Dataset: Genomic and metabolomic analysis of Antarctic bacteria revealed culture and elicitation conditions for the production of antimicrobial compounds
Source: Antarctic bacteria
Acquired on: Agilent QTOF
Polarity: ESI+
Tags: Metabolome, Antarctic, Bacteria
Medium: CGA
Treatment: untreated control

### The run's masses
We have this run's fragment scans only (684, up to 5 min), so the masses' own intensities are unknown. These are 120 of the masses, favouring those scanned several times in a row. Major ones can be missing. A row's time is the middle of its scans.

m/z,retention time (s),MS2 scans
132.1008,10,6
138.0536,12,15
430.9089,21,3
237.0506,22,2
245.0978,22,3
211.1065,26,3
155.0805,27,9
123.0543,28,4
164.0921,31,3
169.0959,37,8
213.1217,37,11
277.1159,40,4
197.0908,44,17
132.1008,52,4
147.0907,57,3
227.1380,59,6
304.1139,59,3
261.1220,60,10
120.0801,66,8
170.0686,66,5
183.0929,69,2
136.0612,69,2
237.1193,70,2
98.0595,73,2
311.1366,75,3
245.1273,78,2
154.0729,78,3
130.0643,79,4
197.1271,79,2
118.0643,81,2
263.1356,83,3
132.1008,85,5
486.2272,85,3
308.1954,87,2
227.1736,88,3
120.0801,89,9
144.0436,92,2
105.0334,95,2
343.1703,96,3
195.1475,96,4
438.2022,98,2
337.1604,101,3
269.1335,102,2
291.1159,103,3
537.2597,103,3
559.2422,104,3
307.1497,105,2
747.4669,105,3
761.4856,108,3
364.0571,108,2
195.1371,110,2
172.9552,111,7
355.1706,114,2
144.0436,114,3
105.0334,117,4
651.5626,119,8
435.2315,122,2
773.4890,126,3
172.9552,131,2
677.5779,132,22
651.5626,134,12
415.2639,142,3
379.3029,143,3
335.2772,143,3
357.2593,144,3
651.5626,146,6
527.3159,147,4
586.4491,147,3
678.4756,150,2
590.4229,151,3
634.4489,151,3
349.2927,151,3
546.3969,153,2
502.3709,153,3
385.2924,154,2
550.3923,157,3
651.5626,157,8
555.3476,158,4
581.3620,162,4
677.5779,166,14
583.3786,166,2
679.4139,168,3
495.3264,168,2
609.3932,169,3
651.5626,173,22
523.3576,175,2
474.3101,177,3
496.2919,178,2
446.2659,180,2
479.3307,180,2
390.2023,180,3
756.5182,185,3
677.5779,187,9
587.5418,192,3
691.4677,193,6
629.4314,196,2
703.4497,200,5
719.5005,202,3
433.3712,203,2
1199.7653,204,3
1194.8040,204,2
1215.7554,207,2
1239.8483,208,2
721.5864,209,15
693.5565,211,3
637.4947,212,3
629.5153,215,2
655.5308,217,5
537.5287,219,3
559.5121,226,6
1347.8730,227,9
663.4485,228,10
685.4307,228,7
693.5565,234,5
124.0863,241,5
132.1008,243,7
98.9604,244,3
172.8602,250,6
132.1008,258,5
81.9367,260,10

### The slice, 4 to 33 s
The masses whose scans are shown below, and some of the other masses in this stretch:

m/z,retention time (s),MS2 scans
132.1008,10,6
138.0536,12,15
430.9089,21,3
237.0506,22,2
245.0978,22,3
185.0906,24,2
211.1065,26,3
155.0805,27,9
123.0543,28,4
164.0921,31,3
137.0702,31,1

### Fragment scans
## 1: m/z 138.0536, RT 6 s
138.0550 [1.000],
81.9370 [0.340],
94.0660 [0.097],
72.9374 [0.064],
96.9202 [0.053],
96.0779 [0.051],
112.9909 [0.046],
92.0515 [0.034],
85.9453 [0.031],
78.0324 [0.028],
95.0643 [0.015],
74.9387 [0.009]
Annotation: Ion formula C7H8NO2+; adduct and structure open. A better scan would help confirm this.

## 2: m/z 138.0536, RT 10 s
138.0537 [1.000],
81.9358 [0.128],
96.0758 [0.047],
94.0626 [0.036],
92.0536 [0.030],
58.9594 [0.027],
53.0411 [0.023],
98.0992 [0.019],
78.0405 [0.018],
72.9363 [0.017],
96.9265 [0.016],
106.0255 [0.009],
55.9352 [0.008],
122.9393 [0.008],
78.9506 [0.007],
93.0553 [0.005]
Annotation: Ion formula C7H8NO2+; adduct and structure open. A better scan would help confirm this.

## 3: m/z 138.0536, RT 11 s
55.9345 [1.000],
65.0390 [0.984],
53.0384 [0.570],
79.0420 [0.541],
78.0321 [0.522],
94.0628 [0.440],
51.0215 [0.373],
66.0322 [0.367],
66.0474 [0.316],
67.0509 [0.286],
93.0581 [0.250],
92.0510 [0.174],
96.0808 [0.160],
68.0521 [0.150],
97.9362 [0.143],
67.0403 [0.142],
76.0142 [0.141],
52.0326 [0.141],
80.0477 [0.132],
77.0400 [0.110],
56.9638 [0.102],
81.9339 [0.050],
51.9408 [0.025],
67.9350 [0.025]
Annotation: Ion formula C7H8NO2+; adduct and structure open. Class: Pyridines and derivatives.
Annotated peaks: 51.0215 = C4H3+ (C3H5NO2 lost) | 53.0384 = C4H5+ (C3H3NO2 lost) | 65.0390 = C5H5+ (C2H3NO2 lost) | 66.0322 = C4H4N+ (C3H4O2 lost) | 78.0321 = C5H4N+ (C2H4O2 lost)

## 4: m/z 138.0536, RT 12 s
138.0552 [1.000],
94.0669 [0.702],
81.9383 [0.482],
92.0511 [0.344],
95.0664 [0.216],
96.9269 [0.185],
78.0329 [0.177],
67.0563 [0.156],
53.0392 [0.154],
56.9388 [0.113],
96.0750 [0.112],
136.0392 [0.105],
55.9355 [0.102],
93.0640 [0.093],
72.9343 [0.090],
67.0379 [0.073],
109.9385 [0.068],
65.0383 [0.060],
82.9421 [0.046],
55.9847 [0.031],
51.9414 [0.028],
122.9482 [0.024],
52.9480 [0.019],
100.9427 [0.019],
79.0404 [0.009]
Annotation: Ion formula C7H8NO2+; adduct and structure open. A better scan would help confirm this.

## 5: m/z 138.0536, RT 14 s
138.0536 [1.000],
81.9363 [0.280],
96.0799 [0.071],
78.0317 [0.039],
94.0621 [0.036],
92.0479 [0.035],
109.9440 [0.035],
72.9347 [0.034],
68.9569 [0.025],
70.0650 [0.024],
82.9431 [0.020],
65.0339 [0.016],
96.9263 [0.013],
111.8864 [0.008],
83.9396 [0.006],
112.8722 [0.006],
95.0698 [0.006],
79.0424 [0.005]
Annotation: Ion formula C7H8NO2+; adduct and structure open. A better scan would help confirm this.

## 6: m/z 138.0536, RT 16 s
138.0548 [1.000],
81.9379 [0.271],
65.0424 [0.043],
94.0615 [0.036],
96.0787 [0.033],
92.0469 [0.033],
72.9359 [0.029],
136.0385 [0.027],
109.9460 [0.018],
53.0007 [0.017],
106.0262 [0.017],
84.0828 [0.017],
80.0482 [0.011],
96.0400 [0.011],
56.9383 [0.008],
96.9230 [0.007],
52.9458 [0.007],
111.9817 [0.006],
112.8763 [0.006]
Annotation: Ion formula C7H8NO2+; adduct and structure open. A better scan would help confirm this.

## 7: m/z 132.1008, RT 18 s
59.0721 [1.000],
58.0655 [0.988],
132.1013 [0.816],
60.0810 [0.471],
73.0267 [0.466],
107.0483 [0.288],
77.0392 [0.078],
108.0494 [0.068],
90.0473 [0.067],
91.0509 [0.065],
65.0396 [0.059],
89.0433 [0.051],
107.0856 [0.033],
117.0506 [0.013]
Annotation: Ion C6H14NO2+, likely [M+H]+ of C6H13NO2; structure open.
Candidates for C6H13NO2 [M+H]+, with the chance of each: Beta-alanine betaine, C[N+](C)(C)CCC(=O)[O-] (0.56) | none of these (0.44)
Annotated peaks: 58.0655 = C3H8N+ (C3H6O2 lost) | 60.0810 = C3H10N+ (C3H4O2 lost) | 65.0396 = C5H5+ | 73.0267 = C3H5O2+ (C3H9N lost) | 132.1013 = C6H14NO2+ (precursor)

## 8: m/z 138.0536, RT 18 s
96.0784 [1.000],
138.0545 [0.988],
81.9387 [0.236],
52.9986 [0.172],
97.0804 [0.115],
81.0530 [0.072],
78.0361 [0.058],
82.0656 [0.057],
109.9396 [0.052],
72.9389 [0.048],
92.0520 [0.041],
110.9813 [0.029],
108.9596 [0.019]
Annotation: Ion formula probably C7H8NO2+. Some main peaks are unassigned, so the spectrum may be mixed.

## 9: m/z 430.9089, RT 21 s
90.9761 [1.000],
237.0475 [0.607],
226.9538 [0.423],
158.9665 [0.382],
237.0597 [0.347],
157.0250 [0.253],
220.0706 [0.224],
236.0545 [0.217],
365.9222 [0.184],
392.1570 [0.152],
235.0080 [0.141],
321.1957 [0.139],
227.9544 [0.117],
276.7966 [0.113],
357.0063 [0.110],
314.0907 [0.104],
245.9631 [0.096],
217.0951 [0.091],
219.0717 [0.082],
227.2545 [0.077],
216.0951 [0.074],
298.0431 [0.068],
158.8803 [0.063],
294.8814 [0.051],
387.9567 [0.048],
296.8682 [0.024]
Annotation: Likely inorganic or metal-containing ion. A better scan would help confirm this.

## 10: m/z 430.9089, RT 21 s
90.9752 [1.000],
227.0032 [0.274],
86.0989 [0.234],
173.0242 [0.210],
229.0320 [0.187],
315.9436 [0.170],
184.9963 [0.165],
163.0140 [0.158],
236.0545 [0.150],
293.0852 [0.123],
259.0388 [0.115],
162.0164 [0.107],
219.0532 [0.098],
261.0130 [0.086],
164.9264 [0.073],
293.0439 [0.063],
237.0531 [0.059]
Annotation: Likely inorganic or metal-containing ion. A better scan would help confirm this.

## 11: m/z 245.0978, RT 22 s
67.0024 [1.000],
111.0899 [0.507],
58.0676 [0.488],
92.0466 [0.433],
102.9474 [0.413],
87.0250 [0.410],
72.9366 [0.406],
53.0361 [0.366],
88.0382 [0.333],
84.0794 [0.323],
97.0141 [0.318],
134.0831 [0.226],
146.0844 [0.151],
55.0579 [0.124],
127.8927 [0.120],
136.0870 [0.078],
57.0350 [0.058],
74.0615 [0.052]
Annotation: By mass alone: 88.0382 C3H6NO2+, 84.0794 C5H10N+. No formula scored well. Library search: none.

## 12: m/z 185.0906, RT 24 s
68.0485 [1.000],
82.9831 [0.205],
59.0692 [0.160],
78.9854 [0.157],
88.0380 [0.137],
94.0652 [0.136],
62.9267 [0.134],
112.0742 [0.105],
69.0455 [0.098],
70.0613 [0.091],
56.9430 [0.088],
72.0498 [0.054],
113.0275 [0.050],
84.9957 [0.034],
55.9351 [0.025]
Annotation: Ion formula probably C8H13N2O3+.
Annotated peaks: 68.0485 = C4H6N+ (C4H7NO3 lost) | 69.0455 = C3H5N2+ (C5H8O3 lost) | 88.0380 = C3H6NO2+ (C5H7NO lost) | 94.0652 = C6H8N+ (C2H5NO3 lost) | 112.0742 = C6H10NO+ (C2H3NO2 lost)

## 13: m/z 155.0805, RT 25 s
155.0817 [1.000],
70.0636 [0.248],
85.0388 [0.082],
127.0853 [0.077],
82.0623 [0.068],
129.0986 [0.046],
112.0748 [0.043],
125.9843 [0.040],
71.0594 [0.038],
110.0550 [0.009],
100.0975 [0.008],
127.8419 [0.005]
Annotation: Likely Cyclo-prolylglycine, O=C1NCC(=O)N2CCCC12 or a close isomer (C7H10N2O2, [M+H]+). A better scan would help confirm this.
Annotated peaks: 70.0636 = C4H8N+ (C3H3NO2 lost) | 71.0594 = C3H7N2+ (C4H4O2 lost) | 85.0388 = C3H5N2O+ (C4H6O lost) | 112.0748 = C6H10NO+ (HNCO lost) | 127.0853 = C6H11N2O+ (CO lost) | 155.0817 = C7H11N2O2+ (precursor)

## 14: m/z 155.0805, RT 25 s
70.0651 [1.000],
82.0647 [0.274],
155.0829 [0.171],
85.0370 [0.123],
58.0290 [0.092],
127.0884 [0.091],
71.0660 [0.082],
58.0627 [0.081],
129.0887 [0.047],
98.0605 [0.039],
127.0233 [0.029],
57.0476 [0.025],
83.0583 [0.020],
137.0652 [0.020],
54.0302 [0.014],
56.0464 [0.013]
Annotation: Tentatively Cyclo-prolylglycine, O=C1NCC(=O)N2CCCC12 or a related isomer (C7H10N2O2, [M+H]+). Class: Carboxylic acids and derivatives. A better scan would help confirm this.
Annotated peaks: 58.0290 = C2H4NO+ (C5H7NO lost) | 70.0651 = C4H8N+ (C3H3NO2 lost) | 82.0647 = C5H8N+ (C2H3NO2 lost)

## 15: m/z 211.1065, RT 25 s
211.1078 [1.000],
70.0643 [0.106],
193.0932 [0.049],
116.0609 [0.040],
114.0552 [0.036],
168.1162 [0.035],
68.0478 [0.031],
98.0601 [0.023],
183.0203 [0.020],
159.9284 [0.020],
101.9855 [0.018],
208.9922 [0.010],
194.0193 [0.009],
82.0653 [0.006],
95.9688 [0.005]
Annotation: Ion C10H15N2O3+, likely [M+H]+ of C10H14N2O3; structure open. Class: Carboxylic acids and derivatives.
Candidates for C10H14N2O3 [M+H]+, with the chance of each: Cyclic-Pro-hyp, O=C1C2CC(O)CN2C(=O)C2CCCN12 (0.13) | Pelopurin A, O=C1C2CCCN2C(=O)C2(O)CCCN12 (0.10) | none of these (0.77)
Annotated peaks: 68.0478 = C4H6N+ (C6H9NO3 lost) | 70.0643 = C4H8N+ (C6H7NO3 lost) | 82.0653 = C5H8N+ (C5H7NO3 lost) | 98.0601 = C5H8NO+ (C5H7NO2 lost) | 114.0552 = C5H8NO2+ (C5H7NO lost) | 211.1078 = C10H15N2O3+ (precursor)

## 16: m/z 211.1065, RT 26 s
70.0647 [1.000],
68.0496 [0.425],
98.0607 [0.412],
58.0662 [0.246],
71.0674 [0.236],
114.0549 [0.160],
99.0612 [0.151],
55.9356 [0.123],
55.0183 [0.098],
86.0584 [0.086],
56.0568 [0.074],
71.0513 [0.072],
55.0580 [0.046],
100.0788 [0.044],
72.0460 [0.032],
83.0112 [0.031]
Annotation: Ion C10H15N2O3+, likely [M+H]+ of C10H14N2O3; structure open. Class: Carboxylic acids and derivatives. A better scan would help confirm this.
Candidates for C10H14N2O3 [M+H]+, with the chance of each: Cyclic-Pro-hyp, O=C1C2CC(O)CN2C(=O)C2CCCN12 (0.43) | none of these (0.57)
Annotated peaks: 55.0183 = C3H3O+ (C7H12N2O2 lost) | 58.0662 = C3H8N+ (C7H7NO3 lost) | 68.0496 = C4H6N+ (C6H9NO3 lost) | 70.0647 = C4H8N+ (C6H7NO3 lost) | 86.0584 = C4H8NO+ (C6H7NO2 lost) | 98.0607 = C5H8NO+ (C5H7NO2 lost) | 114.0549 = C5H8NO2+ (C5H7NO lost)

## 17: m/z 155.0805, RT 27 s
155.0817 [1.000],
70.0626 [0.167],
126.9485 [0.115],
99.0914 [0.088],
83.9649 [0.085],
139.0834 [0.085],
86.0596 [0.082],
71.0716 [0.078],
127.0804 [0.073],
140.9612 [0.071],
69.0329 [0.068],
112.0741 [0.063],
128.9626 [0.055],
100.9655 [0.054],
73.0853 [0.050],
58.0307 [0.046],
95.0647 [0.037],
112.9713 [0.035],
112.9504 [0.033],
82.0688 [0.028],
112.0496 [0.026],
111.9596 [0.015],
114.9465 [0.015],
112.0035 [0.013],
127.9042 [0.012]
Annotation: Ion formula C7H11N2O2+; adduct and structure open. A better scan would help confirm this.

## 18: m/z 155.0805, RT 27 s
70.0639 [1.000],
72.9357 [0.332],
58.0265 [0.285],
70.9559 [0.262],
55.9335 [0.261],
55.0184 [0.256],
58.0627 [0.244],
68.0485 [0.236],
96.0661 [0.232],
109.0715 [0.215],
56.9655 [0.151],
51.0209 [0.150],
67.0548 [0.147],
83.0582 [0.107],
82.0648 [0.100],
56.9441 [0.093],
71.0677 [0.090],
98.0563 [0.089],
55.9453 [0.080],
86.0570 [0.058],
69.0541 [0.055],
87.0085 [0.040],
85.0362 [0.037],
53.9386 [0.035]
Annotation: Ion C7H11N2O2+, likely [M+H]+ of C7H10N2O2; structure open. Some main peaks are unassigned, so the spectrum may be mixed.

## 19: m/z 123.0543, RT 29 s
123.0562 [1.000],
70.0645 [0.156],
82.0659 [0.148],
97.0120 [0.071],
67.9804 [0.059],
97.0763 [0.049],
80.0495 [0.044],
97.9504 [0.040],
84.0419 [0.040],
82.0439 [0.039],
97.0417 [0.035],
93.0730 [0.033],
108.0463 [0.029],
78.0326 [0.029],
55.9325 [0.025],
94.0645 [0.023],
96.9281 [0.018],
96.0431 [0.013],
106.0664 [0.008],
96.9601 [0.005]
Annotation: Ion formula C6H7N2O+; adduct and structure open. A better scan would help confirm this.

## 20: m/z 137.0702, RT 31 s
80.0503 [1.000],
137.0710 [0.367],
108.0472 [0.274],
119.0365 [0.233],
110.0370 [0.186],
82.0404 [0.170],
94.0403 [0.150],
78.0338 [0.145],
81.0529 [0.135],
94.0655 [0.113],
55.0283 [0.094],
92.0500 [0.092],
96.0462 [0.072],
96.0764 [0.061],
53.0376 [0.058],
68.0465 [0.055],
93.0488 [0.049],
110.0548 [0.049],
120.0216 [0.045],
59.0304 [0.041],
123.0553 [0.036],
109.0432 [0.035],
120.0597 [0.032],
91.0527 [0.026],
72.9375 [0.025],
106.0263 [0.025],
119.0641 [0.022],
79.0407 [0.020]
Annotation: Ion formula C7H9N2O+; adduct and structure open. Class: Pyridines and derivatives.
Annotated peaks: 53.0376 = C4H5+ (C3H4N2O lost) | 55.0283 = C2H3N2+ (C5H6O lost) | 78.0338 = C5H4N+ (C2H5NO lost) | 80.0503 = C5H6N+ (C2H3NO lost) | 92.0500 = C6H6N+ (CH3NO lost) | 94.0655 = C6H8N+ (HNCO lost) | 137.0710 = C7H9N2O+ (precursor)

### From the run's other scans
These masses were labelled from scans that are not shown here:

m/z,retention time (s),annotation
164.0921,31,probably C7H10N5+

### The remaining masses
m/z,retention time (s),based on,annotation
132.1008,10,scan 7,probably C6H13NO2 [M+H]+
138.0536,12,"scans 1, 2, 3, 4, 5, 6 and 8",probably C7H8NO2+
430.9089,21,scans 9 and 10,probably an inorganic or metal-containing ion
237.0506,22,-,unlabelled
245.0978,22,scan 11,unlabelled
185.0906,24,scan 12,tentatively C8H13N2O3+
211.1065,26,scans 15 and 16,probably C10H14N2O3 [M+H]+
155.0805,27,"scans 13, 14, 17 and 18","likely Cyclo-prolylglycine or an isomer, C7H10N2O2 [M+H]+"
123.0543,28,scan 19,probably C6H7N2O+
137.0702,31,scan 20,C7H9N2O+